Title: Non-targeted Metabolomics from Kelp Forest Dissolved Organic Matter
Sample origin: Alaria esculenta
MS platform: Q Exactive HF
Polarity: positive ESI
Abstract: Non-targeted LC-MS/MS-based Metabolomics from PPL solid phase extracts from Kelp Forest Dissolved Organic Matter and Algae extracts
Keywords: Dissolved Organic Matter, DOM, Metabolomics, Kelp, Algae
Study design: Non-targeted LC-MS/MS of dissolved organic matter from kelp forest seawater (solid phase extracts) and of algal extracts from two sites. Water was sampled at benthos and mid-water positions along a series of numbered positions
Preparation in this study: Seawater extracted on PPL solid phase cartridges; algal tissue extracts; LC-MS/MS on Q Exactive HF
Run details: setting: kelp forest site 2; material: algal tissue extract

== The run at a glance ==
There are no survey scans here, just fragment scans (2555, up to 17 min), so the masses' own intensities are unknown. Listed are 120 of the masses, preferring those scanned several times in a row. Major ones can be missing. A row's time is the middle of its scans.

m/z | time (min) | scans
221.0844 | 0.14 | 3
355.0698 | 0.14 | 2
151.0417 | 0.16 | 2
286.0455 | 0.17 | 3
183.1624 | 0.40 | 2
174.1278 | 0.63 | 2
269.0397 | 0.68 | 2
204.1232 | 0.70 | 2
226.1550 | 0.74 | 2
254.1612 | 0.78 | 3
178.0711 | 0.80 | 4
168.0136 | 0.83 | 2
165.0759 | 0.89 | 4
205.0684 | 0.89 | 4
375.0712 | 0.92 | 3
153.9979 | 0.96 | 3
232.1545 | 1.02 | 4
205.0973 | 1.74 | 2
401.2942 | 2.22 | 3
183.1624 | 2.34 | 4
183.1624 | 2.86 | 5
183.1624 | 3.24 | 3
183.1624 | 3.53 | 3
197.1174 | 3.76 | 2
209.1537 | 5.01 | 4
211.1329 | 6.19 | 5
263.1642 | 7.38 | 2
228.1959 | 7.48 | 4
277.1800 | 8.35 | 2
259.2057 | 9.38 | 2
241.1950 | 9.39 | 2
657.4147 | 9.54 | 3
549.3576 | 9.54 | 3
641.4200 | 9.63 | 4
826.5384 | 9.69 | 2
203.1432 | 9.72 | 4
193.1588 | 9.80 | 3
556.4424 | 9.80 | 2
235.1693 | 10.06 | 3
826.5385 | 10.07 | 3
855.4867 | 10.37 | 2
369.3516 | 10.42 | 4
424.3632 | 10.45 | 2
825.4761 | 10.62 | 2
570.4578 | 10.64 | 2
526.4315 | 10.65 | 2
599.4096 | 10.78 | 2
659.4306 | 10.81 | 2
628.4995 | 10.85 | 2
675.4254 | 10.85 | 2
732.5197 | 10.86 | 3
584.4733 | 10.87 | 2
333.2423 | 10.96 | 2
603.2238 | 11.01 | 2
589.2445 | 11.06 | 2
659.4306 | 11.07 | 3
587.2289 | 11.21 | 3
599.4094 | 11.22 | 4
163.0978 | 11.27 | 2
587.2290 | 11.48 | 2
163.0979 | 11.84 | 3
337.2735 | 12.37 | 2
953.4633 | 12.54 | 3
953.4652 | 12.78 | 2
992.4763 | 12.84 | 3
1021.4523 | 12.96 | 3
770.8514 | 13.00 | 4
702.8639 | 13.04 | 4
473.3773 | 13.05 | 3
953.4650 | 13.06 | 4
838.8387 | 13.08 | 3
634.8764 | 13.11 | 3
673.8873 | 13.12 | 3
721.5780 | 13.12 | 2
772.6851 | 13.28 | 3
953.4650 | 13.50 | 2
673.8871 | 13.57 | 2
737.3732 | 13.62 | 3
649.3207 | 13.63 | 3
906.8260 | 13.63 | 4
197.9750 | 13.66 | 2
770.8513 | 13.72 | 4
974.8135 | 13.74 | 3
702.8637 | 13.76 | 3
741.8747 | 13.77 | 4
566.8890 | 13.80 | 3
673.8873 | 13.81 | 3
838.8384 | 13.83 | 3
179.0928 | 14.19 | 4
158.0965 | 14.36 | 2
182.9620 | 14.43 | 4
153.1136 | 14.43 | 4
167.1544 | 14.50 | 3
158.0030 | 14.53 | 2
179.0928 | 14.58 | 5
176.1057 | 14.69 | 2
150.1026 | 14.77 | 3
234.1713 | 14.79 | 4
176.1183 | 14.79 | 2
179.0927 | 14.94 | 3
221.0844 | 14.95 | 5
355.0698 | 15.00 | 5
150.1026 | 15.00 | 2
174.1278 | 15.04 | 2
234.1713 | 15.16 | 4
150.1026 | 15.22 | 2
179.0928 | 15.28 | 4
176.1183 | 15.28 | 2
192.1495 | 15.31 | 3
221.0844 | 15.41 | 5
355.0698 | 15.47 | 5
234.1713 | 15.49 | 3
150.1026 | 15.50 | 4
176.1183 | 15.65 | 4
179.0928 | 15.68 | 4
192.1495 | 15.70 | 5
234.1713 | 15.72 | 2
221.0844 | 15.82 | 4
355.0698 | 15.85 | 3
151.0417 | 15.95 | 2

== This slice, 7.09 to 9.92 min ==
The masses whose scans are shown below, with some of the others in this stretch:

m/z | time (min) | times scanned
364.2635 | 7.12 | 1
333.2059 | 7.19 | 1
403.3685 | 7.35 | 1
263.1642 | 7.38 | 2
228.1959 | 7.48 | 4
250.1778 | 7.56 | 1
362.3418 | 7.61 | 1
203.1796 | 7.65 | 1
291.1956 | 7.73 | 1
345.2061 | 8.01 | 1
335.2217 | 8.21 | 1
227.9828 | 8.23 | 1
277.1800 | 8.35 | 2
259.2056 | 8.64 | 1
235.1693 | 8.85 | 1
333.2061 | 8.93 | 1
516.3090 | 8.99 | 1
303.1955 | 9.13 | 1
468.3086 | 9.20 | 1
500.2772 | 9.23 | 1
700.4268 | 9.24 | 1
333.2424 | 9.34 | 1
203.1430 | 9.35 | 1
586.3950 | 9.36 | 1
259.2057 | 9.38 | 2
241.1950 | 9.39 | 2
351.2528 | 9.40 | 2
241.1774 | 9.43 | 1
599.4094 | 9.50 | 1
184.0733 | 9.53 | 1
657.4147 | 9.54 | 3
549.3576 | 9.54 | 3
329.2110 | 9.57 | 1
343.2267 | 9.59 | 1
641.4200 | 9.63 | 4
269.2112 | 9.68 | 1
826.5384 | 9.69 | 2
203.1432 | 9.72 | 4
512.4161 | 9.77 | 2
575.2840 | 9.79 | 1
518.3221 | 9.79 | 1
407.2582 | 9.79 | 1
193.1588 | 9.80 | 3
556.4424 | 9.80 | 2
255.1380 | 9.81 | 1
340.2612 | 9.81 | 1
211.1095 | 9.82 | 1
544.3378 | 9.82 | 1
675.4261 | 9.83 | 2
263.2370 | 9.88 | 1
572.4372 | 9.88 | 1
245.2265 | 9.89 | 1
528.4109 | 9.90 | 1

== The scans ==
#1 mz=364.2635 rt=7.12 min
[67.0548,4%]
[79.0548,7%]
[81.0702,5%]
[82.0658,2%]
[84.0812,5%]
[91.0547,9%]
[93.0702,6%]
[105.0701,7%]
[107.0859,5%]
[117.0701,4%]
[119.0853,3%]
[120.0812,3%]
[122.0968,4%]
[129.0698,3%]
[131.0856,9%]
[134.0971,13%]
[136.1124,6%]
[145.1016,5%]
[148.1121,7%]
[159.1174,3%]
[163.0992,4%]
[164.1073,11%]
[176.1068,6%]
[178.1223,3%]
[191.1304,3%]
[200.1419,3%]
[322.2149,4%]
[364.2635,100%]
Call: Best ion formula, uncertain: C25H34NO+.
Fragment ions: 364.2635 precursor; 191.1304 C12H17NO+•; 178.1223 C11H16NO+ loss of C14H18; 176.1068 C11H14NO+ loss of C14H20; 164.1073 C10H14NO+; 163.0992 C10H13NO+•; 159.1174 C12H15+; 148.1121 C10H14N+; 145.1016 C11H13+; 136.1124 C9H14N+; 134.0971 C9H12N+; 131.0856 C10H11+; 129.0698 C10H9+; 122.0968 C8H12N+; 120.0812 C8H10N+; 119.0853 C9H11+; 117.0701 C9H9+; 107.0859 C8H11+; 105.0701 C8H9+; 93.0702 C7H9+; 91.0547 C7H7+; 84.0812 C5H10N+; 82.0658 C5H8N+; 81.0702 C6H9+; 79.0548 C6H7+; 67.0548 C5H7+

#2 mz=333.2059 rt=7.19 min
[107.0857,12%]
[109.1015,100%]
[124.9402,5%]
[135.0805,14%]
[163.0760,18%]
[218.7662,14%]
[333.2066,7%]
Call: The ion is C20H29O4+.
Fragment ions: 333.2066 precursor; 163.0760 C10H11O2+ loss of C10H18O2; 135.0805 C9H11O+ loss of C11H18O3; 109.1015 C8H13+; 107.0857 C8H11+

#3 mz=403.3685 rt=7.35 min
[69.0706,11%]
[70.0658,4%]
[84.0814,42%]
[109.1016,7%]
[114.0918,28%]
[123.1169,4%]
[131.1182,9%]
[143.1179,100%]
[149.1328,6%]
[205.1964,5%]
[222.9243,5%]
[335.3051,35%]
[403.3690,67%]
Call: C26H47N2O+; most likely C26H46N2O as [M+H]+. No structure assigned.
Fragment ions: 403.3690 precursor; 205.1964 C15H25+ loss of C11H22N2O; 149.1328 C11H17+; 143.1179 C7H15N2O+; 131.1182 C6H15N2O+; 123.1169 C9H15+; 114.0918 C6H12NO+; 109.1016 C8H13+; 84.0814 C5H10N+; 70.0658 C4H8N+; 69.0706 C5H9+

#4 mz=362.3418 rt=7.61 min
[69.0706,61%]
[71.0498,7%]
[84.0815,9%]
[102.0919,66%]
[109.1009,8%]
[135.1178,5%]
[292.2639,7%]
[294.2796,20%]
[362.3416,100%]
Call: C24H44NO+; most likely C24H43NO as [M+H]+. No structure assigned.
Fragment ions: 362.3416 precursor; 294.2796 C19H36NO+ loss of C5H8; 292.2639 C19H34NO+ loss of C5H10; 135.1178 C10H15+; 109.1009 C8H13+; 102.0919 C5H12NO+; 84.0815 C5H10N+; 71.0498 C4H7O+; 69.0706 C5H9+

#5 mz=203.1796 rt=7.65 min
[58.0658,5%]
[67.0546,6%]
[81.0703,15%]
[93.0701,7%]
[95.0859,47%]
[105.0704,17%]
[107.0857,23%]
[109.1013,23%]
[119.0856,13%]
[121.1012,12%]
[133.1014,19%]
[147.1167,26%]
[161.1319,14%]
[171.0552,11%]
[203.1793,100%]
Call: The ion is C15H23+.
Fragment ions: 203.1793 precursor; 147.1167 C11H15+ loss of C4H8; 133.1014 C10H13+ loss of C5H10; 121.1012 C9H13+ loss of C6H10; 119.0856 C9H11+ loss of C6H12; 109.1013 C8H13+ loss of C7H10; 107.0857 C8H11+ loss of C7H12; 105.0704 C8H9+ loss of C7H14; 95.0859 C7H11+ loss of C8H12; 93.0701 C7H9+ loss of C8H14; 81.0703 C6H9+ loss of C9H14; 67.0546 C5H7+ loss of C10H16

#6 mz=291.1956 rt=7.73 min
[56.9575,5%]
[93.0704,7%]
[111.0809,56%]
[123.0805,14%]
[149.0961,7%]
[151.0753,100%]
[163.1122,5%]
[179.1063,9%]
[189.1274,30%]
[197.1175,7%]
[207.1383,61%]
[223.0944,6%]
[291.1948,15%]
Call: The ion is C18H27O3+.
Fragment ions: 291.1948 precursor; 207.1383 C13H19O2+ loss of C5H8O; 197.1175 C11H17O3+ loss of C7H10; 189.1274 C13H17O+ loss of C5H10O2; 179.1063 C11H15O2+ loss of C7H12O; 163.1122 C11H15O+ loss of C7H12O2; 151.0753 C9H11O2+ loss of C9H16O; 149.0961 C10H13O+ loss of C8H14O2; 123.0805 C8H11O+ loss of C10H16O2; 111.0809 C7H11O+ loss of C11H16O2; 93.0704 C7H9+ loss of C11H18O3

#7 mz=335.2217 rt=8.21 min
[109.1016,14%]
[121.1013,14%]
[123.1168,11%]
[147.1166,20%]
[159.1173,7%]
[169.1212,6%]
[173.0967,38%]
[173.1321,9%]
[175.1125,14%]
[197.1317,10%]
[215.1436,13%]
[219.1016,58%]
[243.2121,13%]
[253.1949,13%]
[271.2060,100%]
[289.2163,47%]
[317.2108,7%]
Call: C20H31O4+; most likely C20H30O4 as [M+H]+. No structure assigned.
Fragment ions: 289.2163 C19H29O2+ loss of CH2O2; 271.2060 C19H27O+ loss of CH2O2 + H2O; 243.2121 C18H27+ loss of C2H4O4; 219.1016 C13H15O3+ loss of C7H16O; 215.1436 C15H19O+ loss of C5H12O3; 175.1125 C12H15O+ loss of C8H16O3; 173.1321 C13H17+ loss of C7H14O4; 173.0967 C12H13O+ loss of C8H18O3; 159.1173 C12H15+ loss of C8H16O4; 147.1166 C11H15+ loss of C9H16O4; 123.1168 C9H15+; 121.1013 C9H13+; 109.1016 C8H13+

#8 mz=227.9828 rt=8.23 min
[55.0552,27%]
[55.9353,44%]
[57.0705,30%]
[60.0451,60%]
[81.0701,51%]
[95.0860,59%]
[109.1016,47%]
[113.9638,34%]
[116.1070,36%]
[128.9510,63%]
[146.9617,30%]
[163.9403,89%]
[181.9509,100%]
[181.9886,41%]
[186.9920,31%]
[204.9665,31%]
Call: Probably not a sample metabolite as such: iron adduct ion, FeC6H8N2O4+. A better scan would help confirm this.

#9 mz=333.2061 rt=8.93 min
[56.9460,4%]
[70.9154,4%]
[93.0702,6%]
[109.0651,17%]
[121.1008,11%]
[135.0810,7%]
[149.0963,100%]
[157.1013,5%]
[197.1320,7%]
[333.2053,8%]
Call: The ion is C20H29O4+.
Fragment ions: 333.2053 precursor; 157.1013 C12H13+ loss of C8H16O4; 149.0963 C10H13O+ loss of C10H16O3; 135.0810 C9H11O+ loss of C11H18O3; 121.1008 C9H13+; 109.0651 C7H9O+; 93.0702 C7H9+

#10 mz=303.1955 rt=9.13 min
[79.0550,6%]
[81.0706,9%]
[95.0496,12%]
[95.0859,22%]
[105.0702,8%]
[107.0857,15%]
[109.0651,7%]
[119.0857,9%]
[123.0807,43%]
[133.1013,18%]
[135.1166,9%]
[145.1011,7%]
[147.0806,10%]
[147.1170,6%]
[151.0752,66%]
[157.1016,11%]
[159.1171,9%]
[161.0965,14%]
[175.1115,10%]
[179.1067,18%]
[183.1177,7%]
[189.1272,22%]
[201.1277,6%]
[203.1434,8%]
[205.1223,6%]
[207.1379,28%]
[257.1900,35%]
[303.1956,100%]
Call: The ion is C19H27O3+.
Fragment ions: 303.1956 precursor; 257.1900 C18H25O+ loss of CH2O2; 207.1379 C13H19O2+ loss of C6H8O; 205.1223 C13H17O2+ loss of C6H10O; 203.1434 C14H19O+ loss of C5H8O2; 201.1277 C14H17O+ loss of C5H10O2; 189.1272 C13H17O+ loss of C6H10O2; 183.1177 C14H15+ loss of C5H12O3; 179.1067 C11H15O2+ loss of C8H12O; 175.1115 C12H15O+ loss of C7H12O2; 161.0965 C11H13O+ loss of C8H14O2; 159.1171 C12H15+ loss of C7H12O3; 157.1016 C12H13+ loss of C7H14O3; 151.0752 C9H11O2+ loss of C10H16O; 147.1170 C11H15+ loss of C8H12O3; 147.0806 C10H11O+ loss of C9H16O2; 145.1011 C11H13+ loss of C8H14O3; 135.1166 C10H15+ loss of C9H12O3; 133.1013 C10H13+ loss of C9H14O3; 123.0807 C8H11O+ loss of C11H16O2; 119.0857 C9H11+ loss of C10H16O3; 109.0651 C7H9O+ loss of C12H18O2; 107.0857 C8H11+ loss of C11H16O3; 105.0702 C8H9+ loss of C11H18O3; 95.0859 C7H11+; 95.0496 C6H7O+; 81.0706 C6H9+; 79.0550 C6H7+

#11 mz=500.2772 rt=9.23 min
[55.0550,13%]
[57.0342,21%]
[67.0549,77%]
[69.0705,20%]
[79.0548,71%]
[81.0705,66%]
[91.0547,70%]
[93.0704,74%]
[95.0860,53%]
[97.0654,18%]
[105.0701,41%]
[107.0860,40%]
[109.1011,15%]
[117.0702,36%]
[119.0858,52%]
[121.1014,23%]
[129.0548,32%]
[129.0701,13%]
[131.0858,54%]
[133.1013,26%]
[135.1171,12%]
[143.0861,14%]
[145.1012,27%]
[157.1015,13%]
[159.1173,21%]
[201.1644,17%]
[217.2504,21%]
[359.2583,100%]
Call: LPE 20:5, C25H42NO7P, [M+H]+; lysophosphatidylethanolamine by its class-specific fragments. Double-bond position and branching are not determined.
Fragment ions: 359.2583 C23H35O3+ loss of C2H8NO4P; 201.1644 C15H21+; 159.1173 C12H15+; 157.1015 C12H13+; 145.1012 C11H13+; 143.0861 C11H11+; 135.1171 C10H15+; 133.1013 C10H13+; 131.0858 C10H11+; 129.0701 C10H9+; 129.0548 C6H9O3+; 121.1014 C9H13+; 119.0858 C9H11+; 117.0702 C9H9+; 109.1011 C8H13+; 107.0860 C8H11+; 105.0701 C8H9+; 97.0654 C6H9O+; 95.0860 C7H11+; 93.0704 C7H9+; 91.0547 C7H7+; 81.0705 C6H9+; 79.0548 C6H7+; 69.0705 C5H9+; 67.0549 C5H7+; 57.0342 C3H5O+; 55.0550 C4H7+

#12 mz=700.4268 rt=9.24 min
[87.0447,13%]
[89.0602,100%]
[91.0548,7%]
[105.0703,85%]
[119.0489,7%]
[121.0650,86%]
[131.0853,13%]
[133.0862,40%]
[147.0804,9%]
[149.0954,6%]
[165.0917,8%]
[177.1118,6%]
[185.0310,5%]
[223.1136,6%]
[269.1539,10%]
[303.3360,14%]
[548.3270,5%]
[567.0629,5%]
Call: C36H62NO12+; most likely C36H58O12 as [M+NH4]+. No structure assigned.
Fragment ions: 269.1539 C18H21O2+; 177.1118 C8H17O4+; 165.0917 C10H13O2+; 147.0804 C10H11O+; 133.0862 C6H13O3+; 131.0853 C10H11+; 121.0650 C8H9O+; 119.0489 C8H7O+; 105.0703 C8H9+; 91.0548 C7H7+; 89.0602 C4H9O2+; 87.0447 C4H7O2+

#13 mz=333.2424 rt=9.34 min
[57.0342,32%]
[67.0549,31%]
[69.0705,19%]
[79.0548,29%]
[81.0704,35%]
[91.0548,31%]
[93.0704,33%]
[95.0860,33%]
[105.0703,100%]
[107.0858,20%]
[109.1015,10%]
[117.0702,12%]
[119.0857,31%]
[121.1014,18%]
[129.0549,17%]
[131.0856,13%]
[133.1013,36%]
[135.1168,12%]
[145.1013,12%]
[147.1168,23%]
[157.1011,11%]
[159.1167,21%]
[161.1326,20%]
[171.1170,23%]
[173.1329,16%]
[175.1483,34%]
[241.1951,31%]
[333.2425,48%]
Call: The ion is C21H33O3+.
Fragment ions: 333.2425 precursor; 241.1951 C18H25+ loss of C3H8O3; 175.1483 C13H19+ loss of C8H14O3; 173.1329 C13H17+ loss of C8H16O3; 171.1170 C13H15+ loss of C8H18O3; 161.1326 C12H17+ loss of C9H16O3; 159.1167 C12H15+ loss of C9H18O3; 157.1011 C12H13+ loss of C9H20O3; 147.1168 C11H15+ loss of C10H18O3; 145.1013 C11H13+ loss of C10H20O3; 135.1168 C10H15+ loss of C11H18O3; 133.1013 C10H13+; 131.0856 C10H11+; 129.0549 C6H9O3+; 121.1014 C9H13+; 119.0857 C9H11+; 117.0702 C9H9+; 109.1015 C8H13+; 107.0858 C8H11+; 105.0703 C8H9+; 95.0860 C7H11+; 93.0704 C7H9+; 91.0548 C7H7+; 81.0704 C6H9+; 79.0548 C6H7+; 69.0705 C5H9+; 67.0549 C5H7+; 57.0342 C3H5O+

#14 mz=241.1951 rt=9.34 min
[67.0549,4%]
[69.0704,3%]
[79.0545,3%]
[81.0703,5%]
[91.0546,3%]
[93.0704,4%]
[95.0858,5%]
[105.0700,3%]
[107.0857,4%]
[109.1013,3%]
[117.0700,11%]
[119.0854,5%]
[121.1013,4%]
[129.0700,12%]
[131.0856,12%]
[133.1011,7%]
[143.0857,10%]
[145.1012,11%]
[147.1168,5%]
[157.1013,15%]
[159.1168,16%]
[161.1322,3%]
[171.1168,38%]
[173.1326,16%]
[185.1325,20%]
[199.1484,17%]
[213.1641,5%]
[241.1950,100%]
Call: The ion is C18H25+.
Fragment ions: 241.1950 precursor; 213.1641 C16H21+ loss of C2H4; 199.1484 C15H19+ loss of C3H6; 185.1325 C14H17+ loss of C4H8; 173.1326 C13H17+ loss of C5H8; 171.1168 C13H15+ loss of C5H10; 161.1322 C12H17+ loss of C6H8; 159.1168 C12H15+ loss of C6H10; 157.1013 C12H13+ loss of C6H12; 147.1168 C11H15+ loss of C7H10; 145.1012 C11H13+ loss of C7H12; 143.0857 C11H11+ loss of C7H14; 133.1011 C10H13+ loss of C8H12; 131.0856 C10H11+ loss of C8H14; 129.0700 C10H9+ loss of C8H16; 121.1013 C9H13+ loss of C9H12; 119.0854 C9H11+ loss of C9H14; 117.0700 C9H9+ loss of C9H16; 109.1013 C8H13+ loss of C10H12; 107.0857 C8H11+ loss of C10H14; 105.0700 C8H9+ loss of C10H16; 95.0858 C7H11+ loss of C11H14; 93.0704 C7H9+ loss of C11H16; 91.0546 C7H7+ loss of C11H18; 81.0703 C6H9+ loss of C12H16; 79.0545 C6H7+ loss of C12H18; 69.0704 C5H9+ loss of C13H16; 67.0549 C5H7+ loss of C13H18

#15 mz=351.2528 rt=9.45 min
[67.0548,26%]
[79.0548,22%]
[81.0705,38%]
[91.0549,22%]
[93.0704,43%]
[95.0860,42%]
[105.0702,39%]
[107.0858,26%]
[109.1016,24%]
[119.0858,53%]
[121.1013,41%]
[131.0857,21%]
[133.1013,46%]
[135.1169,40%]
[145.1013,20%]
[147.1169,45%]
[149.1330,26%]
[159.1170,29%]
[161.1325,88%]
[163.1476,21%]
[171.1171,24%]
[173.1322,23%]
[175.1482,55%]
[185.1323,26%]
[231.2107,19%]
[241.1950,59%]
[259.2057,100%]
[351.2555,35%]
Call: Probably MG 18:4, C21H34O4, as [M+H]+.
Fragment ions: 351.2555 precursor; 259.2057 C18H27O+ loss of C3H8O3; 241.1950 C18H25+; 231.2107 C17H27+ loss of C4H8O4; 185.1323 C14H17+; 175.1482 C13H19+ loss of C8H16O4; 173.1322 C13H17+ loss of C8H18O4; 171.1171 C13H15+; 161.1325 C12H17+ loss of C9H18O4; 159.1170 C12H15+ loss of C9H20O4; 149.1330 C11H17+; 147.1169 C11H15+; 145.1013 C11H13+; 135.1169 C10H15+; 133.1013 C10H13+; 131.0857 C10H11+; 121.1013 C9H13+; 119.0858 C9H11+; 109.1016 C8H13+; 107.0858 C8H11+; 105.0702 C8H9+; 95.0860 C7H11+; 93.0704 C7H9+; 91.0549 C7H7+; 81.0705 C6H9+; 79.0548 C6H7+; 67.0548 C5H7+

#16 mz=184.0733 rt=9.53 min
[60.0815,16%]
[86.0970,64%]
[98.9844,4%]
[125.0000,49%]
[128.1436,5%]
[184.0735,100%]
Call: The ion is C5H15NO4P+.
Fragment ions: 184.0735 precursor; 125.0000 C2H6O4P+ loss of C3H9N; 98.9844 H4O4P+ loss of C5H11N; 86.0970 C5H12N+ loss of H3PO4; 60.0815 C3H10N+ loss of C2H5O4P

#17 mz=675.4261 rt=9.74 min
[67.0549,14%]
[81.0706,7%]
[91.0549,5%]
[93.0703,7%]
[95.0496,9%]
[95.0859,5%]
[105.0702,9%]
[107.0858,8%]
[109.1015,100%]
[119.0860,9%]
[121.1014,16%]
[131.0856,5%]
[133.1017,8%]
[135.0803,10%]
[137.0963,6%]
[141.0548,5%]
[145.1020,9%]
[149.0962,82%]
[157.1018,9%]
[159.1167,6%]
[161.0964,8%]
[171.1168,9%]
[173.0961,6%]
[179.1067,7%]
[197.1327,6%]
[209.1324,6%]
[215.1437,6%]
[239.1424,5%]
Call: [M+H]+ of C42H58O7; a weak lead is CC(=O)OC1CC(C)(C)C(=C=CC(=CC=CC(C)=CC=CC=C(C)C=CC=C(C)C(=O)CC23OC2(C)CC(O)CC3(C)C)CO)C(C)(O)C1 or something close to it. Likely class: Prenol lipids.
Fragment ions: 215.1437 C15H19O+; 209.1324 C16H17+; 197.1327 C15H17+; 179.1067 C11H15O2+; 173.0961 C12H13O+; 171.1168 C13H15+; 161.0964 C11H13O+; 159.1167 C12H15+; 157.1018 C12H13+; 149.0962 C10H13O+; 145.1020 C11H13+; 141.0548 C7H9O3+; 137.0963 C9H13O+; 135.0803 C9H11O+; 133.1017 C10H13+; 131.0856 C10H11+; 121.1014 C9H13+; 119.0860 C9H11+; 109.1015 C8H13+; 107.0858 C8H11+; 105.0702 C8H9+; 95.0859 C7H11+; 95.0496 C6H7O+; 93.0703 C7H9+; 91.0549 C7H7+; 81.0706 C6H9+; 67.0549 C5H7+
Candidates for C42H58O7 [M+H]+, with the chance of each: 0.26 CC(=O)OC1CC(C)(C)C(=C=CC(=CC=CC(C)=CC=CC=C(C)C=CC=C(C)C(=O)CC23OC2(C)CC(O)CC3(C)C)CO)C(C)(O)C1; 0.04 CC(=O)OC1CC(C)(C)C(=C2OC2C(C)=CC=CC(C)=CC=CC=C(C)C=CC=C(C)C(=O)CC23OC2(C)CC(O)CC3(C)C)C(C)(O)C1; 0.70 something else

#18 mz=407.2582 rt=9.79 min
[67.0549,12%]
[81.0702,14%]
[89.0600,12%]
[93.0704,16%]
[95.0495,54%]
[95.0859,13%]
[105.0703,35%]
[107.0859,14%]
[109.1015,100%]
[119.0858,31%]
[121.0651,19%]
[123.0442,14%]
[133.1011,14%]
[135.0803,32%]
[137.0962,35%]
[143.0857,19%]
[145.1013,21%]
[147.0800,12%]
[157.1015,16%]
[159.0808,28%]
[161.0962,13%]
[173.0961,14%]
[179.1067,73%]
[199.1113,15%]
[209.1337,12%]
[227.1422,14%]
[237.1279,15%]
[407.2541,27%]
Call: The ion is C27H35O3+. This ion alone may not settle the call.
Fragment ions: 237.1279 C17H17O+ loss of C10H18O2; 209.1337 C16H17+ loss of C11H18O3; 179.1067 C11H15O2+; 173.0961 C12H13O+; 161.0962 C11H13O+; 159.0808 C11H11O+; 157.1015 C12H13+; 147.0800 C10H11O+; 145.1013 C11H13+; 143.0857 C11H11+; 137.0962 C9H13O+; 135.0803 C9H11O+; 133.1011 C10H13+; 123.0442 C7H7O2+; 121.0651 C8H9O+; 119.0858 C9H11+; 109.1015 C8H13+; 107.0859 C8H11+; 105.0703 C8H9+; 95.0859 C7H11+; 95.0495 C6H7O+; 93.0704 C7H9+; 81.0702 C6H9+; 67.0549 C5H7+

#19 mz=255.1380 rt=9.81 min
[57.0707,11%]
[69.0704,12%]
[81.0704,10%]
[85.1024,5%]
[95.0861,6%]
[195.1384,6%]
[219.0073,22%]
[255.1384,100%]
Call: Best ion formula, uncertain: C17H19O2+. May be an in-source fragment.
Fragment ions: 255.1384 precursor; 95.0861 C7H11+ loss of C10H8O2; 85.1024 C6H13+ loss of C11H6O2; 81.0704 C6H9+ loss of C11H10O2; 69.0704 C5H9+ loss of C12H10O2; 57.0707 C4H9+ loss of C13H10O2

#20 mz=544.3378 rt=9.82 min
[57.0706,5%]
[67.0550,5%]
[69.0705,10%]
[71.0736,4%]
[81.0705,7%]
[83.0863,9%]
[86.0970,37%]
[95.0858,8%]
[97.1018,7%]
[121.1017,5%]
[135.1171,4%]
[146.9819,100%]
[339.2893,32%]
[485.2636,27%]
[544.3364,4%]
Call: [M+Na]+ of LPC 18:1, C26H52NO7P.
Fragment ions: 544.3364 precursor; 146.9819 C2H5NaO4P+; 135.1171 C10H15+; 121.1017 C9H13+; 97.1018 C7H13+; 95.0858 C7H11+; 86.0970 C5H12N+; 83.0863 C6H11+; 81.0705 C6H9+; 69.0705 C5H9+; 67.0550 C5H7+; 57.0706 C4H9+

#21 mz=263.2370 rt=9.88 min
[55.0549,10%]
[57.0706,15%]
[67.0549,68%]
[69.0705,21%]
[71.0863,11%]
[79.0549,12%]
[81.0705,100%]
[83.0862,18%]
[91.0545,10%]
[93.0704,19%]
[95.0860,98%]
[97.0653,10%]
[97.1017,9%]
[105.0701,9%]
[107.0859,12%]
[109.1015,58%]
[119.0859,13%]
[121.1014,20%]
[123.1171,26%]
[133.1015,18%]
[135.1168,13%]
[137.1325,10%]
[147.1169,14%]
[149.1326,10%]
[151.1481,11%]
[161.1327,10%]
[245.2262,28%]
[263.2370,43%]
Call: The ion is C18H31O+. Likely class: Fatty Acyls.
Fragment ions: 263.2370 precursor; 245.2262 C18H29+ loss of H2O; 161.1327 C12H17+ loss of C6H14O; 151.1481 C11H19+ loss of C7H12O; 149.1326 C11H17+ loss of C7H14O; 147.1169 C11H15+ loss of C7H16O; 137.1325 C10H17+ loss of C8H14O; 135.1168 C10H15+ loss of C8H16O; 133.1015 C10H13+ loss of C8H18O; 123.1171 C9H15+ loss of C9H16O; 121.1014 C9H13+ loss of C9H18O; 119.0859 C9H11+ loss of C9H20O; 109.1015 C8H13+ loss of C10H18O; 107.0859 C8H11+ loss of C10H20O; 105.0701 C8H9+ loss of C10H22O; 97.1017 C7H13+ loss of C11H18O; 97.0653 C6H9O+ loss of C12H22; 95.0860 C7H11+ loss of C11H20O; 93.0704 C7H9+ loss of C11H22O; 91.0545 C7H7+ loss of C11H24O; 83.0862 C6H11+ loss of C12H20O; 81.0705 C6H9+ loss of C12H22O; 79.0549 C6H7+ loss of C12H24O; 71.0863 C5H11+ loss of C13H20O; 69.0705 C5H9+ loss of C13H22O; 67.0549 C5H7+ loss of C13H24O; 57.0706 C4H9+; 55.0549 C4H7+

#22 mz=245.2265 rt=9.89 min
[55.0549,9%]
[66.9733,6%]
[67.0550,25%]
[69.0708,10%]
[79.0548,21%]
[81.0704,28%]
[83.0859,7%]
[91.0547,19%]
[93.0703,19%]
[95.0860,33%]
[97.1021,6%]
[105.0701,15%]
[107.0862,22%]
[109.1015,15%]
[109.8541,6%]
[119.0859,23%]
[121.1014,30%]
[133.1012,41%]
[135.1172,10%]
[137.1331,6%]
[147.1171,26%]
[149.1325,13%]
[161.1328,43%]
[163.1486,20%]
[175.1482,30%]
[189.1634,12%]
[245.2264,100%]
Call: The ion is C18H29+.
Fragment ions: 245.2264 precursor; 189.1634 C14H21+ loss of C4H8; 175.1482 C13H19+ loss of C5H10; 163.1486 C12H19+ loss of C6H10; 161.1328 C12H17+ loss of C6H12; 149.1325 C11H17+ loss of C7H12; 147.1171 C11H15+ loss of C7H14; 137.1331 C10H17+ loss of C8H12; 135.1172 C10H15+ loss of C8H14; 133.1012 C10H13+ loss of C8H16; 121.1014 C9H13+ loss of C9H16; 119.0859 C9H11+ loss of C9H18; 109.1015 C8H13+ loss of C10H16; 107.0862 C8H11+ loss of C10H18; 105.0701 C8H9+ loss of C10H20; 97.1021 C7H13+ loss of C11H16; 95.0860 C7H11+ loss of C11H18; 93.0703 C7H9+ loss of C11H20; 91.0547 C7H7+ loss of C11H22; 83.0859 C6H11+ loss of C12H18; 81.0704 C6H9+ loss of C12H20; 79.0548 C6H7+ loss of C12H22; 69.0708 C5H9+ loss of C13H20; 67.0550 C5H7+ loss of C13H22; 55.0549 C4H7+ loss of C14H22

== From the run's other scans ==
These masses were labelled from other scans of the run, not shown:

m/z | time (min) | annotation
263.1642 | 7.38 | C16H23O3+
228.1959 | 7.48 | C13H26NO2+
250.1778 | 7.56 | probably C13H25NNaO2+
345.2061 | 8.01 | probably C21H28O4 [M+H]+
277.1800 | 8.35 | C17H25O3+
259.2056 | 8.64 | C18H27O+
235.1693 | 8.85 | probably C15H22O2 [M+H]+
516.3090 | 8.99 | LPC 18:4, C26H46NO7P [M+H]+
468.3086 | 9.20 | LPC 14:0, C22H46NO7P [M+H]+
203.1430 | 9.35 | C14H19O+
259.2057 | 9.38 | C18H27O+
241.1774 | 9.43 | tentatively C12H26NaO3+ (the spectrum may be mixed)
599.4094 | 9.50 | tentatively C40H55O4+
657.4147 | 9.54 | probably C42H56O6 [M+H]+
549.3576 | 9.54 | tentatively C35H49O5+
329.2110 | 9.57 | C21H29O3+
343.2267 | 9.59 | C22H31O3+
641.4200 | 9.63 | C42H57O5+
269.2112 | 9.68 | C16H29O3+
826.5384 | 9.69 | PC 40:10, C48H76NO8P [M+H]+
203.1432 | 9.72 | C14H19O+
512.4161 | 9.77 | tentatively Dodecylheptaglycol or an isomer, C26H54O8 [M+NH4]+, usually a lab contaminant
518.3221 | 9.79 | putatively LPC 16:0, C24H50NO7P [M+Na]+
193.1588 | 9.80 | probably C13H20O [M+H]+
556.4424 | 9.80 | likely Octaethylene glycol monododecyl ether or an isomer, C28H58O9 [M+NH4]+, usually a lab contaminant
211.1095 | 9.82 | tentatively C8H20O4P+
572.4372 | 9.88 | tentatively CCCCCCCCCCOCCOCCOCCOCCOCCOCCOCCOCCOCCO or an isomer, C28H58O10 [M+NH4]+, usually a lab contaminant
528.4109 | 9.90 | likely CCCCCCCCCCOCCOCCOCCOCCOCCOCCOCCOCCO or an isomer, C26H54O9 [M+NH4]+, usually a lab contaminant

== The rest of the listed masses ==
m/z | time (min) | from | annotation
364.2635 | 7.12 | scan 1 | tentatively C25H34NO+
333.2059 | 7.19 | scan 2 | C20H29O4+
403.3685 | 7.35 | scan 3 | probably C26H46N2O [M+H]+
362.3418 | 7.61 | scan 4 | probably C24H43NO [M+H]+
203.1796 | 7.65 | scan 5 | C15H23+
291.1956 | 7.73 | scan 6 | C18H27O3+
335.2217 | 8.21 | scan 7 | probably C20H30O4 [M+H]+
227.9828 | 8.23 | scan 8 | probably an iron adduct ion
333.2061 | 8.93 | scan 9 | C20H29O4+
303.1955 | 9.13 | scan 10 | C19H27O3+
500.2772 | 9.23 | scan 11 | LPE 20:5, C25H42NO7P [M+H]+
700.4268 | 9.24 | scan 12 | probably C36H58O12 [M+NH4]+
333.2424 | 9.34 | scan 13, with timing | probably [M+H-H2O]+ of the molecule that gives 351.2528 (likely MG 18:4)
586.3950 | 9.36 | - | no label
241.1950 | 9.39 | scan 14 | C18H25+
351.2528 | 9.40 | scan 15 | likely MG 18:4, C21H34O4 [M+H]+
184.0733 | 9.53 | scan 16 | C5H15NO4P+
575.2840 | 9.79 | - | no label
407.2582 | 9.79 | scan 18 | probably C27H35O3+
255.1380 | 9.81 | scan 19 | tentatively C17H19O2+
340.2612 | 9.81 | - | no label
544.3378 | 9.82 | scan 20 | LPC 18:1, C26H52NO7P [M+Na]+
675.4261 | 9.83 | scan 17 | tentatively CC(=O)OC1CC(C)(C)C(=C=CC(=CC=CC(C)=CC=CC=C(C)C=CC=C(C)C(=O)CC23OC2(C)CC(O)CC3(C)C)CO)C(C)(O)C1 or an isomer, C42H58O7 [M+H]+
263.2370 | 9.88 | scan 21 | C18H31O+
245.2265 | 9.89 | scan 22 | C18H29+

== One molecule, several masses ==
- At 9.40 min, 2 masses probably come from one molecule, likely MG 18:4 (C21H34O4): 351.2528 [M+H]+ and 333.2424 [M+H-H2O]+.